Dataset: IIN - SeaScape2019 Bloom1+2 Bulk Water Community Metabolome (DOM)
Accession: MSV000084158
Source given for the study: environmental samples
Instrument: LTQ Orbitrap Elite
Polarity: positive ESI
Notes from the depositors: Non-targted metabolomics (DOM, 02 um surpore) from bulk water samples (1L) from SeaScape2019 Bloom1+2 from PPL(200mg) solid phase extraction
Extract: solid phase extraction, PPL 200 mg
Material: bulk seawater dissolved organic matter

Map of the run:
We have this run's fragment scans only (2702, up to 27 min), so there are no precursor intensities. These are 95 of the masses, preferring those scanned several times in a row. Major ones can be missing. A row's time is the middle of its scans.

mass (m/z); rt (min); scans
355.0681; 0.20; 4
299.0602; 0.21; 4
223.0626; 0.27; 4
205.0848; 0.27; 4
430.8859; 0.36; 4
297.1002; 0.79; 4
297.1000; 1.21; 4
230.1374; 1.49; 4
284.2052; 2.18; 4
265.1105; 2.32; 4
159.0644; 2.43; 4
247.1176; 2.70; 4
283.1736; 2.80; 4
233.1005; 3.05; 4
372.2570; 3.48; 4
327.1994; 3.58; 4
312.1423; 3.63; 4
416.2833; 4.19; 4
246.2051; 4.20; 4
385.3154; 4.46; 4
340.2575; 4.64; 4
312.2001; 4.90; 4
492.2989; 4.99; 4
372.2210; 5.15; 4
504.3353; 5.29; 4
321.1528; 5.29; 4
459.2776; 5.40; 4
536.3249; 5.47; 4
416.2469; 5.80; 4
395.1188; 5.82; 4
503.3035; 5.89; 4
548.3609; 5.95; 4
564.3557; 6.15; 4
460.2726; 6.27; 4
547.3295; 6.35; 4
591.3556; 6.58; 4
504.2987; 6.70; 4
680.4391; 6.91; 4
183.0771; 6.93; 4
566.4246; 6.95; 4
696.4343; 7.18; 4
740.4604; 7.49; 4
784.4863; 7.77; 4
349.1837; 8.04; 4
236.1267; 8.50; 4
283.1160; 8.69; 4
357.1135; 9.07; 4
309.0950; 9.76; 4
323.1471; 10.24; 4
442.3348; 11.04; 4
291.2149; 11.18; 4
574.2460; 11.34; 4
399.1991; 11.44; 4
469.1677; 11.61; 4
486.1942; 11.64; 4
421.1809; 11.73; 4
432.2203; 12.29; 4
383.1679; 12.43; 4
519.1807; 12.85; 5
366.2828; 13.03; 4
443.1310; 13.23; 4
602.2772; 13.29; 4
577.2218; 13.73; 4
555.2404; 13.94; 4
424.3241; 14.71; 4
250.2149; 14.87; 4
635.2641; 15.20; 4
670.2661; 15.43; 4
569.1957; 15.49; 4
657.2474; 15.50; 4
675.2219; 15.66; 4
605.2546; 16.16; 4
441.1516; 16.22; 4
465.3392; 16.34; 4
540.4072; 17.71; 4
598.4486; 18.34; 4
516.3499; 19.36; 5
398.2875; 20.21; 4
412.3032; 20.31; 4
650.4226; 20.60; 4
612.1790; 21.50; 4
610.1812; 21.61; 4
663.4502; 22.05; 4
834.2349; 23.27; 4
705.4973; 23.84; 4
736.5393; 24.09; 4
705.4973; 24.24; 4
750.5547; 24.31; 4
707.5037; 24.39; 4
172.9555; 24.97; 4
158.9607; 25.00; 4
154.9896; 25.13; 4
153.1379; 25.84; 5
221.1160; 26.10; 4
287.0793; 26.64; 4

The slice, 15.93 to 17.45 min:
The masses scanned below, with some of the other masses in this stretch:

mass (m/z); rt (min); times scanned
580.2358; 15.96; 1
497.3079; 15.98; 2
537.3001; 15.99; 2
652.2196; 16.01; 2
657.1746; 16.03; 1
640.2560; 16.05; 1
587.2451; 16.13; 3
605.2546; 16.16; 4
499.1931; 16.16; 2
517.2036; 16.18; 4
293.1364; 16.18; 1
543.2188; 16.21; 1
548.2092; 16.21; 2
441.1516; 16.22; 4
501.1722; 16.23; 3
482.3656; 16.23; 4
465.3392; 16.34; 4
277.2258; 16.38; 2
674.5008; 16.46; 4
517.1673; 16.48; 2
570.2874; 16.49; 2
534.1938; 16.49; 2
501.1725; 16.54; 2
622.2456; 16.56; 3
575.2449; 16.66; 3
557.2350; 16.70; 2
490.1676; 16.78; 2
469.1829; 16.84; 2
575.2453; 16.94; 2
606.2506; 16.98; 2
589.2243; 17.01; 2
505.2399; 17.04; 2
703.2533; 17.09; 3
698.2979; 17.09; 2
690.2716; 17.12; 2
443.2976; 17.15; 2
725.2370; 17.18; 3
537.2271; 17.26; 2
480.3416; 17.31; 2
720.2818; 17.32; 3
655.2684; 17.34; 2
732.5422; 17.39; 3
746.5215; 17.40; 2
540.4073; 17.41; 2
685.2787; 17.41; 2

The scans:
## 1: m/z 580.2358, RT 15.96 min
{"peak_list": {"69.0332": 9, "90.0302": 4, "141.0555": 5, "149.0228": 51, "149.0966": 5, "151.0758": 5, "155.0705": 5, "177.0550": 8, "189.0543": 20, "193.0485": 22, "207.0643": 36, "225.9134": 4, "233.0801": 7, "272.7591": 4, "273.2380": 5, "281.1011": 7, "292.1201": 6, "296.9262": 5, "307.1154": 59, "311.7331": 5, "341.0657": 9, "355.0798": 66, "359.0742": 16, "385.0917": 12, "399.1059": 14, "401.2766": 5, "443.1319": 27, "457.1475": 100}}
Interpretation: Tentative composition C28H38NO12+.

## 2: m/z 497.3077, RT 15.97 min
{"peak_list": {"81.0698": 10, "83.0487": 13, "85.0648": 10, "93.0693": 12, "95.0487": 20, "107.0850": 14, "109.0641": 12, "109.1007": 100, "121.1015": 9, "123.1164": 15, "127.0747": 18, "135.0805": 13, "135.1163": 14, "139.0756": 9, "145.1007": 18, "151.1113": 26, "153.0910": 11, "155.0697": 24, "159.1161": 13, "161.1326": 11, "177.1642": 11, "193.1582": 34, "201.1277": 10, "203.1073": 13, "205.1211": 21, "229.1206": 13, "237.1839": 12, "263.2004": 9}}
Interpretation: C27H45O8+; most likely C27H44O8 as [M+H]+. No structure assigned. Confidence 0.83.
Peak formulas, by exact mass: 263.2004 C17H27O2+ | 237.1839 C15H25O2+ | 229.1206 C15H17O2+ | 205.1211 C13H17O2+ | 193.1582 C13H21O+ | 161.1326 C12H17+ | 159.1161 C12H15+ | 155.0697 C8H11O3+ | 153.0910 C9H13O2+ | 151.1113 C10H15O+ | 145.1007 C11H13+ | 139.0756 C8H11O2+ | 135.1163 C10H15+ | 135.0805 C9H11O+ | 127.0747 C7H11O2+ | 123.1164 C9H15+ | 121.1015 C9H13+ | 109.1007 C8H13+ | 109.0641 C7H9O+ | 107.0850 C8H11+ | 95.0487 C6H7O+ | 93.0693 C7H9+ | 85.0648 C5H9O+ | 83.0487 C5H7O+ | 81.0698 C6H9+

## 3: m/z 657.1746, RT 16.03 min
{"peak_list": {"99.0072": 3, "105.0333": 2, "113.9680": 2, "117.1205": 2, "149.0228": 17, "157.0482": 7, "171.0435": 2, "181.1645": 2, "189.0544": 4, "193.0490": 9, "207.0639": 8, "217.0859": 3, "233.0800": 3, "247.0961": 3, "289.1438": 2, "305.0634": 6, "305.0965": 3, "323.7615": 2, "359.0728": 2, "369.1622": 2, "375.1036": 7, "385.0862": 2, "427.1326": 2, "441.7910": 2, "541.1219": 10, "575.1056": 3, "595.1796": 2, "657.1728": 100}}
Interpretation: Tentative composition C30H34NaO15+. Confidence 0.60.
Peak formulas, by exact mass: 657.1728 C30H34NaO15+ (precursor) | 375.1036 C17H20NaO8+ | 369.1622 C29H21+ | 359.0728 C16H16NaO8+ | 305.0634 C15H13O7+ | 247.0961 C14H15O4+ | 233.0800 C13H13O4+ | 217.0859 C13H13O3+ | 207.0639 C11H11O4+ | 193.0490 C10H9O4+ | 189.0544 C11H9O3+ | 171.0435 C11H7O2+ | 157.0482 C7H9O4+ | 149.0228 C8H5O3+ | 105.0333 C7H5O+ | 99.0072 C4H3O3+

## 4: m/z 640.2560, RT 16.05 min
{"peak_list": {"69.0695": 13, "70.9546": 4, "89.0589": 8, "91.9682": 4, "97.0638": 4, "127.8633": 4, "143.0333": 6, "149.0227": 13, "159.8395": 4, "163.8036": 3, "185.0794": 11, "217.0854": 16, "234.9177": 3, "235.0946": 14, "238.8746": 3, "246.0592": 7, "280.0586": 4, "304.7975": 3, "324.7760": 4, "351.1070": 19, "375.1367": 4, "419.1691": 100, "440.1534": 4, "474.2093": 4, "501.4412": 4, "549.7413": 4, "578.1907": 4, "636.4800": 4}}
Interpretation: C30H42NO14+; most likely C30H38O14 as [M+NH4]+. No structure assigned. Another ion of the same compound would help confirm this. Confidence 0.84.
Peak formulas, by exact mass: 419.1691 C22H27O8+ | 351.1070 C17H19O8+ | 246.0592 C9H12NO7+ | 235.0946 C13H15O4+ | 217.0854 C13H13O3+ | 185.0794 C9H13O4+ | 149.0227 C8H5O3+ | 143.0333 C6H7O4+ | 97.0638 C6H9O+ | 89.0589 C4H9O2+ | 69.0695 C5H9+

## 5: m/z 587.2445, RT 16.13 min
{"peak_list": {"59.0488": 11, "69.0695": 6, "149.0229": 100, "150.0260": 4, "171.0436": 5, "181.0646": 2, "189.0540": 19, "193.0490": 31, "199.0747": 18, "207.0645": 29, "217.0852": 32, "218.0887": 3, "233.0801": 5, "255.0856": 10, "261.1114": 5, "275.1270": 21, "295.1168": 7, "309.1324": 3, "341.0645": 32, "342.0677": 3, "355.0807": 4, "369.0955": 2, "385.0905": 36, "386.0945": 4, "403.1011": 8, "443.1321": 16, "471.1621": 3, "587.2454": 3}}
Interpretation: Tentative composition C31H39O11+. Confidence 0.81.
Peak formulas, by exact mass: 587.2454 C31H39O11+ (precursor) | 443.1321 C23H23O9+ | 403.1011 C20H19O9+ | 385.0905 C20H17O8+ | 341.0645 C18H13O7+ | 295.1168 C15H19O6+ | 275.1270 C16H19O4+ | 261.1114 C15H17O4+ | 255.0856 C12H15O6+ | 233.0801 C13H13O4+ | 217.0852 C13H13O3+ | 207.0645 C11H11O4+ | 199.0747 C13H11O2+ | 193.0490 C10H9O4+ | 189.0540 C11H9O3+ | 171.0436 C11H7O2+ | 149.0229 C8H5O3+ | 69.0695 C5H9+ | 59.0488 C3H7O+

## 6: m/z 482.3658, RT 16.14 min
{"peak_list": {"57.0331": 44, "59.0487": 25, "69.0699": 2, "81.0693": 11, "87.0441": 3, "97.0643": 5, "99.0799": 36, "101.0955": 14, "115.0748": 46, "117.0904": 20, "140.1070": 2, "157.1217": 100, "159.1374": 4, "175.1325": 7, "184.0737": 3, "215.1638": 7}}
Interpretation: C24H52NO8+; most likely C24H48O8 as [M+NH4]+. No structure assigned. Confidence 0.88. Likely class: Organooxygen compounds.
Peak formulas, by exact mass: 215.1638 C12H23O3+ | 175.1325 C9H19O3+ | 157.1217 C9H17O2+ | 117.0904 C6H13O2+ | 115.0748 C6H11O2+ | 101.0955 C6H13O+ | 99.0799 C6H11O+ | 97.0643 C6H9O+ | 81.0693 C6H9+ | 59.0487 C3H7O+ | 57.0331 C3H5O+
Candidates for C24H48O8 [M+NH4]+, with the chance of each: 0.22 C=CCOCC(C)OCC(C)OCC(C)OCC(C)OCC(C)OCC(C)OCC(C)O (in silico) | 0.78 something else

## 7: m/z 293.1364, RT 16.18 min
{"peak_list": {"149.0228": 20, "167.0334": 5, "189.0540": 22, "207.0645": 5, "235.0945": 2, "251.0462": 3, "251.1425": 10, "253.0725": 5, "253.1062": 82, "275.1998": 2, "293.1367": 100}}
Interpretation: Tentative composition C16H21O5+. Confidence 0.78.
Peak formulas, by exact mass: 293.1367 C16H21O5+ (precursor) | 253.1062 C13H17O5+ (C3H4 lost) | 207.0645 C11H11O4+ (C5H10O lost) | 189.0540 C11H9O3+ | 167.0334 C8H7O4+ | 149.0228 C8H5O3+

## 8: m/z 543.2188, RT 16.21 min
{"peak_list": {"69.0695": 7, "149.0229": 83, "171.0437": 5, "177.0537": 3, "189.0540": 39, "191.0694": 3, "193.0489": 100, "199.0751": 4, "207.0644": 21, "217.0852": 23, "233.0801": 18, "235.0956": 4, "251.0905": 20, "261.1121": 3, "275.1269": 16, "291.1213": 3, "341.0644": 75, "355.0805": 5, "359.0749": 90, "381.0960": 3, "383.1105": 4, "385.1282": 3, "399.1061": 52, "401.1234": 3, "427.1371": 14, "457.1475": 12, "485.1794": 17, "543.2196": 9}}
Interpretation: C29H35O10+; most likely C29H34O10 as [M+H]+. No structure assigned. Confidence 0.81.
Peak formulas, by exact mass: 543.2196 C29H35O10+ (precursor) | 485.1794 C26H29O9+ (C3H6O lost) | 457.1475 C24H25O9+ (C5H10O lost) | 427.1371 C23H23O8+ | 399.1061 C21H19O8+ | 359.0749 C18H15O8+ | 355.0805 C19H15O7+ | 341.0644 C18H13O7+ | 275.1269 C16H19O4+ | 251.0905 C13H15O5+ | 233.0801 C13H13O4+ | 217.0852 C13H13O3+ | 207.0644 C11H11O4+ | 199.0751 C13H11O2+ | 193.0489 C10H9O4+ | 189.0540 C11H9O3+ | 171.0437 C11H7O2+ | 149.0229 C8H5O3+ | 69.0695 C5H9+

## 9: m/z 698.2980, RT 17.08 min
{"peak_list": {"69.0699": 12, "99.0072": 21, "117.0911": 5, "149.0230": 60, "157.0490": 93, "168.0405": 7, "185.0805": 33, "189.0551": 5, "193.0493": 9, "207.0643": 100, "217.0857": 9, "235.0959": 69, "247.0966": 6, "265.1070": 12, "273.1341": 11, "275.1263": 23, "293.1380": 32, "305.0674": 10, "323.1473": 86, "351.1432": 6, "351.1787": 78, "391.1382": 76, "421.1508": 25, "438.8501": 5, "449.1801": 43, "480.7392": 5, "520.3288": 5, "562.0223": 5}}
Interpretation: C33H48NO15+; most likely C33H44O15 as [M+NH4]+. No structure assigned. Confidence 0.82.
Peak formulas, by exact mass: 449.1801 C23H29O9+ | 391.1382 C20H23O8+ | 351.1787 C19H27O6+ | 351.1432 C18H23O7+ | 323.1473 C17H23O6+ | 305.0674 C18H11NO4+• | 293.1380 C16H21O5+ | 275.1263 C16H19O4+ | 273.1341 C16H19NO3+• | 265.1070 C14H17O5+ | 235.0959 C13H15O4+ | 217.0857 C13H13O3+ | 207.0643 C11H11O4+ | 193.0493 C10H9O4+ | 185.0805 C9H13O4+ | 157.0490 C7H9O4+ | 149.0230 C8H5O3+ | 117.0911 C6H13O2+ | 99.0072 C4H3O3+ | 69.0699 C5H9+

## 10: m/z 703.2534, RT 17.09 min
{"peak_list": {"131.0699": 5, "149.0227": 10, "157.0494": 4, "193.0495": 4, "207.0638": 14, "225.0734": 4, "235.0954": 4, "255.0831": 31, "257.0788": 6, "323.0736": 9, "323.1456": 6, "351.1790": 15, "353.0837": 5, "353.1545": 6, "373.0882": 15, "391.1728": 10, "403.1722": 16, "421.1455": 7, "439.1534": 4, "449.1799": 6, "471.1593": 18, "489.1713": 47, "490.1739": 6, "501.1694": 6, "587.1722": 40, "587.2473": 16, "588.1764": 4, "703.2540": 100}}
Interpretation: Comes out with scan 9, and the two masses fit one molecule, C33H44O15, as [M+NH4]+ there and [M+Na]+ here. The ion is then C33H44NaO15+.
Peak formulas, by exact mass: 703.2540 C33H44NaO15+ (precursor) | 587.2473 C31H39O11+ | 587.1722 C27H32NaO13+ | 501.1694 C24H30NaO10+ | 489.1713 C23H30NaO10+ | 471.1593 C23H28NaO9+ | 449.1799 C23H29O9+ | 421.1455 C19H26NaO9+ | 391.1728 C21H27O7+ | 373.0882 C17H18NaO8+ | 353.1545 C16H26NaO7+ | 353.0837 C14H18NaO9+ | 351.1790 C19H27O6+ | 323.1456 C15H24NaO6+ | 323.0736 C13H16NaO8+ | 255.0831 C10H16NaO6+ | 235.0954 C13H15O4+ | 225.0734 C9H14NaO5+ | 207.0638 C11H11O4+ | 193.0495 C10H9O4+ | 157.0494 C7H9O4+ | 149.0227 C8H5O3+ | 131.0699 C6H11O3+

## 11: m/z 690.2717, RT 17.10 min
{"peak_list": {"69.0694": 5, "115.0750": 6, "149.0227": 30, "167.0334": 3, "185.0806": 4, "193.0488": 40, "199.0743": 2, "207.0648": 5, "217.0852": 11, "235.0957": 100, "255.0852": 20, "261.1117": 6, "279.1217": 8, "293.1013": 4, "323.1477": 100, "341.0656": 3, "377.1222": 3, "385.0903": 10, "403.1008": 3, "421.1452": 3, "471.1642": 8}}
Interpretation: C34H44NO14+; most likely C34H40O14 as [M+NH4]+. No structure assigned. Another ion of the same compound would help confirm this. Confidence 0.77.
Peak formulas, by exact mass: 471.1642 C25H27O9+ | 385.0903 C20H17O8+ | 323.1477 C17H23O6+ | 279.1217 C15H19O5+ | 261.1117 C15H17O4+ | 255.0852 C12H15O6+ | 235.0957 C13H15O4+ | 217.0852 C13H13O3+ | 207.0648 C11H11O4+ | 193.0488 C10H9O4+ | 185.0806 C9H13O4+ | 149.0227 C8H5O3+ | 115.0750 C6H11O2+ | 69.0694 C5H9+

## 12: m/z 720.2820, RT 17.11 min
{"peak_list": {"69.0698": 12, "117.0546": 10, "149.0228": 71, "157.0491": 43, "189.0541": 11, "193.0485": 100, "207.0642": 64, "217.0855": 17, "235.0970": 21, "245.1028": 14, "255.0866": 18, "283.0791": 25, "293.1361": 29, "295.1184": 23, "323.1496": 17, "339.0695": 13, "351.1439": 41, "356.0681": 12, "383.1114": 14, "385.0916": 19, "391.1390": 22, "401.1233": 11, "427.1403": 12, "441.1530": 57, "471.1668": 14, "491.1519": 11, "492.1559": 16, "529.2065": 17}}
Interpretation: Tentative composition C35H46NO15+. Confidence 0.82.
Peak formulas, by exact mass: 529.2065 C28H33O10+ | 491.1519 C24H27O11+ | 441.1530 C24H25O8+ | 391.1390 C23H21NO5+• | 385.0916 C20H17O8+ | 383.1114 C21H19O7+ | 351.1439 C21H21NO4+• | 339.0695 C15H15O9+ | 323.1496 C20H21NO3+• | 295.1184 C18H17NO3+• | 245.1028 C14H15NO3+• | 217.0855 C13H13O3+ | 207.0642 C11H11O4+ | 193.0485 C10H9O4+ | 189.0541 C11H9O3+ | 157.0491 C7H9O4+ | 149.0228 C8H5O3+ | 117.0546 C5H9O3+ | 69.0698 C5H9+

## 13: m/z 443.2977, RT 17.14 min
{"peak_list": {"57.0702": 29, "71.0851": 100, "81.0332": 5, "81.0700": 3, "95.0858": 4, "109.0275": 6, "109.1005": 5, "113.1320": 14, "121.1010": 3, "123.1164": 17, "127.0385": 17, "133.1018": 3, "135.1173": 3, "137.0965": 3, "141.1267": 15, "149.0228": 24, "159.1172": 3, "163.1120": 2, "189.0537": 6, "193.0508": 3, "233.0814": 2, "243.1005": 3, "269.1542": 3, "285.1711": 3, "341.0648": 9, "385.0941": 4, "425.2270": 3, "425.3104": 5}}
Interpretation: Tentative composition C24H43O7+. Confidence 0.78.
Peak formulas, by exact mass: 189.0537 C11H9O3+ | 149.0228 C8H5O3+ | 141.1267 C9H17O+ | 127.0385 C6H7O3+ | 123.1164 C9H15+ | 113.1320 C8H17+ | 109.1005 C8H13+ | 109.0275 C6H5O2+ | 81.0332 C5H5O+ | 71.0851 C5H11+ | 57.0702 C4H9+

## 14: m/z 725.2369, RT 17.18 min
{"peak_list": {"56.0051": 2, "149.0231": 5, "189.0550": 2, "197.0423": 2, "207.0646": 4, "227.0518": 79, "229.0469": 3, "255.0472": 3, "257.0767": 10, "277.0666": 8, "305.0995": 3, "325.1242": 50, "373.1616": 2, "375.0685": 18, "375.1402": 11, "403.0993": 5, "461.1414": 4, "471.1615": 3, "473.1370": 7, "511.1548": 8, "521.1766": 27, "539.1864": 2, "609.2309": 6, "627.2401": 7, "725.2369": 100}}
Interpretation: C35H42NaO15+; most likely C35H42O15 as [M+Na]+. No structure assigned. Confidence 0.84.
Peak formulas, by exact mass: 725.2369 C35H42NaO15+ (precursor) | 609.2309 C33H37O11+ | 521.1766 C27H30NaO9+ | 511.1548 C25H28NaO10+ | 403.0993 C18H20NaO9+ | 375.1402 C18H24NaO7+ | 325.1242 C14H22NaO7+ | 277.0666 C12H14NaO6+ | 257.0767 C13H14NaO4+ | 255.0472 C9H12NaO7+ | 227.0518 C8H12NaO6+ | 207.0646 C11H11O4+ | 149.0231 C8H5O3+

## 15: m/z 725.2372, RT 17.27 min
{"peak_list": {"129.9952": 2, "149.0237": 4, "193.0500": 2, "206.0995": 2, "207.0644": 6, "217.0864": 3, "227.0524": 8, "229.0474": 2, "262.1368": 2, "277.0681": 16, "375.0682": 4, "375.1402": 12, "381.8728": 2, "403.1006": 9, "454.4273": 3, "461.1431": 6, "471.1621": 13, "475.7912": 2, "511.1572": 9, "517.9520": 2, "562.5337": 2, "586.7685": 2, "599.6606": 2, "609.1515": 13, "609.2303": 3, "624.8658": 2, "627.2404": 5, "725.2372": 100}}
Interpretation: Tentative composition C35H42NaO15+. Confidence 0.82.
Peak formulas, by exact mass: 725.2372 C35H42NaO15+ (precursor) | 461.1431 C23H25O10+ | 403.1006 C20H19O9+ | 375.1402 C18H24NaO7+ | 375.0682 C16H16NaO9+ | 277.0681 C12H14NaO6+ | 227.0524 C8H12NaO6+ | 207.0644 C11H11O4+ | 149.0237 C8H5O3+

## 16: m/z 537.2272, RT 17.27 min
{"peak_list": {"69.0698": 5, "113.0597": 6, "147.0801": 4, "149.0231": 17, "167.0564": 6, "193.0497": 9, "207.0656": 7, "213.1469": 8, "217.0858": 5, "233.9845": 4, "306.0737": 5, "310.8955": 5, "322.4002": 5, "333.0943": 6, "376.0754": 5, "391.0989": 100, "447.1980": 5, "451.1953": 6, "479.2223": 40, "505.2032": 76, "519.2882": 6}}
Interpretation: Tentative composition C25H38NaO11+. Confidence 0.51.
Peak formulas, by exact mass: 505.2032 C24H34NaO10+ (CH4O lost) | 479.2223 C23H36NaO9+ (C2H2O2 lost) | 451.1953 C23H31O9+ | 447.1980 C22H32NaO8+ (C3H6O3 lost) | 391.0989 C17H20NaO9+ | 333.0943 C15H18NaO7+ | 217.0858 C13H13O3+ | 213.1469 C12H21O3+ | 193.0497 C10H9O4+ | 149.0231 C8H5O3+ | 113.0597 C6H9O2+ | 69.0698 C5H9+

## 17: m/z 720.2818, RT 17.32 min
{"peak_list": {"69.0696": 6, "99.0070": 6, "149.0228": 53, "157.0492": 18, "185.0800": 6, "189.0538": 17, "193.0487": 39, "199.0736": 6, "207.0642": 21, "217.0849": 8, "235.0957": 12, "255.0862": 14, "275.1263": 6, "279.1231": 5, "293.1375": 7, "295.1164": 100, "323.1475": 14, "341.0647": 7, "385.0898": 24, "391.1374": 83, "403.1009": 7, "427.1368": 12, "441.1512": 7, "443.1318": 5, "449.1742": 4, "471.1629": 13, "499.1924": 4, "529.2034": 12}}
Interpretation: C35H46NO15+; most likely C35H42O15 as [M+NH4]+. No structure assigned. Confidence 0.79.
Peak formulas, by exact mass: 529.2034 C28H33O10+ | 471.1629 C25H27O9+ | 443.1318 C23H23O9+ | 441.1512 C24H25O8+ | 427.1368 C23H23O8+ | 403.1009 C20H19O9+ | 391.1374 C20H23O8+ | 385.0898 C20H17O8+ | 341.0647 C18H13O7+ | 323.1475 C17H23O6+ | 295.1164 C15H19O6+ | 293.1375 C16H21O5+ | 275.1263 C16H19O4+ | 255.0862 C12H15O6+ | 235.0957 C13H15O4+ | 217.0849 C13H13O3+ | 207.0642 C11H11O4+ | 199.0736 C13H11O2+ | 193.0487 C10H9O4+ | 189.0538 C11H9O3+ | 185.0800 C9H13O4+ | 157.0492 C7H9O4+ | 149.0228 C8H5O3+ | 99.0070 C4H3O3+ | 69.0696 C5H9+

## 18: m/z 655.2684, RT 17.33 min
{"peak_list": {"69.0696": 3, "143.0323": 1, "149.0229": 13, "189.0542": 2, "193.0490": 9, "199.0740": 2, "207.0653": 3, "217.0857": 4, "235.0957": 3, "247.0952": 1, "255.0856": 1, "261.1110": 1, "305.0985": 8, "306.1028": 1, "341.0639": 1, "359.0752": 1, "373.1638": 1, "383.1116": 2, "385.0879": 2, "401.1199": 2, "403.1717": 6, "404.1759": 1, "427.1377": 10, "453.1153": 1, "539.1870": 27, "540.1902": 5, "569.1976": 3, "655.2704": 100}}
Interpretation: Tentative composition C33H44NaO12+. Confidence 0.65.
Peak formulas, by exact mass: 655.2704 C33H44NaO12+ (precursor) | 539.1870 C27H32NaO10+ | 427.1377 C23H23O8+ | 403.1717 C20H28NaO7+ | 401.1199 C19H22NaO8+ | 385.0879 C18H18NaO8+ | 383.1116 C21H19O7+ | 341.0639 C18H13O7+ | 305.0985 C14H18NaO6+ | 261.1110 C15H17O4+ | 255.0856 C12H15O6+ | 247.0952 C14H15O4+ | 235.0957 C13H15O4+ | 217.0857 C13H13O3+ | 207.0653 C11H11O4+ | 199.0740 C13H11O2+ | 193.0490 C10H9O4+ | 189.0542 C11H9O3+ | 149.0229 C8H5O3+ | 69.0696 C5H9+

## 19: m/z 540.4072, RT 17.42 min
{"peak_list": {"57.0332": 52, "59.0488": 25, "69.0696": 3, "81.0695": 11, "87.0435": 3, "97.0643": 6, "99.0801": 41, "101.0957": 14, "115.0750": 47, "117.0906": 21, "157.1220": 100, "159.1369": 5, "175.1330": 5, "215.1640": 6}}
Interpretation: C27H58NO9+; most likely C27H54O9 as [M+NH4]+. No structure assigned. Confidence 0.89. Likely class: Organooxygen compounds.
Peak formulas, by exact mass: 215.1640 C12H23O3+ | 175.1330 C9H19O3+ | 159.1369 C9H19O2+ | 157.1220 C9H17O2+ | 117.0906 C6H13O2+ | 115.0750 C6H11O2+ | 101.0957 C6H13O+ | 99.0801 C6H11O+ | 97.0643 C6H9O+ | 81.0695 C6H9+ | 59.0488 C3H7O+ | 57.0332 C3H5O+
Candidates for C27H54O9 [M+NH4]+, with the chance of each: 0.19 C=CCOCC(C)OCC(C)OCC(C)OCC(C)OCC(C)OCC(C)OCC(C)OCC(C)O (in silico) | 0.03 C=CCOC(C)COC(C)COC(C)COC(C)COC(C)COC(C)COC(C)COC(C)CO (in silico) | 0.78 something else

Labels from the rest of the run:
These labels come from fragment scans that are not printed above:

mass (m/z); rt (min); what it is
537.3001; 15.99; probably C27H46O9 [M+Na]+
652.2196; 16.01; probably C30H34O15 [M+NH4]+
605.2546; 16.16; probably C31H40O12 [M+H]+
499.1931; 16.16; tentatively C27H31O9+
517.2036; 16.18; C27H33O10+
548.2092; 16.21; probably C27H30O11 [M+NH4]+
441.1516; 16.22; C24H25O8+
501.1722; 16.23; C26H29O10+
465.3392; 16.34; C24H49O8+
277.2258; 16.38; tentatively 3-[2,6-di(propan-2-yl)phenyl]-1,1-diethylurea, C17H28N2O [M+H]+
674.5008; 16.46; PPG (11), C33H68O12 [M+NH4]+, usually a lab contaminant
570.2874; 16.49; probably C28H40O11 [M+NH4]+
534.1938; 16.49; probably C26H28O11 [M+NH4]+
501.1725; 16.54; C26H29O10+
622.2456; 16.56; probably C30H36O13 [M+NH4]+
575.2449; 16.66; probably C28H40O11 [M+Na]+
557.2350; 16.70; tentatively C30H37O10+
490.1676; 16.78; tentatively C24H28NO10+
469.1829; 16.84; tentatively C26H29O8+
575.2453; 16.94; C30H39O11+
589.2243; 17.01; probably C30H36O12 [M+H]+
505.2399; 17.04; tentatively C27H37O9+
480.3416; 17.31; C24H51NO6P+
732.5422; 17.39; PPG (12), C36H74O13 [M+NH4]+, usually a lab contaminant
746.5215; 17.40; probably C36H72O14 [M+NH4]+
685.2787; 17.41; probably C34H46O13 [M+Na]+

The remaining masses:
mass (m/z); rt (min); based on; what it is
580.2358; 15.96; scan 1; tentatively C28H38NO12+
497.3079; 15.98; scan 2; probably C27H44O8 [M+H]+
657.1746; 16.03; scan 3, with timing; probably [M+Na]+ of the molecule that gives 652.2196 (C30H34O15)
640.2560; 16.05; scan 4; probably C30H38O14 [M+NH4]+
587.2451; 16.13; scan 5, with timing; probably [M+H-H2O]+ of the molecule that gives 605.2546 (C31H40O12)
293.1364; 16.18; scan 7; tentatively C16H21O5+
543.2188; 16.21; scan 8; probably C29H34O10 [M+H]+
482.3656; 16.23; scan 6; probably C24H48O8 [M+NH4]+
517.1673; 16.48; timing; probably [M+H]+ of the molecule that gives 534.1938 (C26H28O11)
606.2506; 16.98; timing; probably [M+NH4]+ of the molecule that gives 589.2243 (C30H36O12)
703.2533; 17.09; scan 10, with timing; probably [M+Na]+ of the molecule that gives 698.2979 (C33H44O15)
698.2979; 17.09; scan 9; probably C33H44O15 [M+NH4]+
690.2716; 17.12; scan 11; probably C34H40O14 [M+NH4]+
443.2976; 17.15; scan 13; tentatively C24H43O7+
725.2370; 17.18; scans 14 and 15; probably C35H42O15 [M+Na]+
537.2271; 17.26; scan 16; tentatively C25H38NaO11+
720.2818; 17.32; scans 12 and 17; probably C35H42O15 [M+NH4]+
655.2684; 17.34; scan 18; tentatively C33H44NaO12+
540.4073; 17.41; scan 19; probably C27H54O9 [M+NH4]+

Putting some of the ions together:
- At 16.01 min, 2 masses probably come from one molecule, C30H34O15: 652.2196 [M+NH4]+ and 657.1746 [M+Na]+.
- At 16.16 min, 2 masses probably come from one molecule, C31H40O12: 605.2546 [M+H]+ and 587.2451 [M+H-H2O]+.
- At 16.49 min, 2 masses probably come from one molecule, C26H28O11: 534.1938 [M+NH4]+ and 517.1673 [M+H]+.
- At 17.01 min, 2 masses probably come from one molecule, C30H36O12: 589.2243 [M+H]+ and 606.2506 [M+NH4]+.
- At 17.09 min, 2 masses probably come from one molecule, C33H44O15: 698.2979 [M+NH4]+ and 703.2533 [M+Na]+.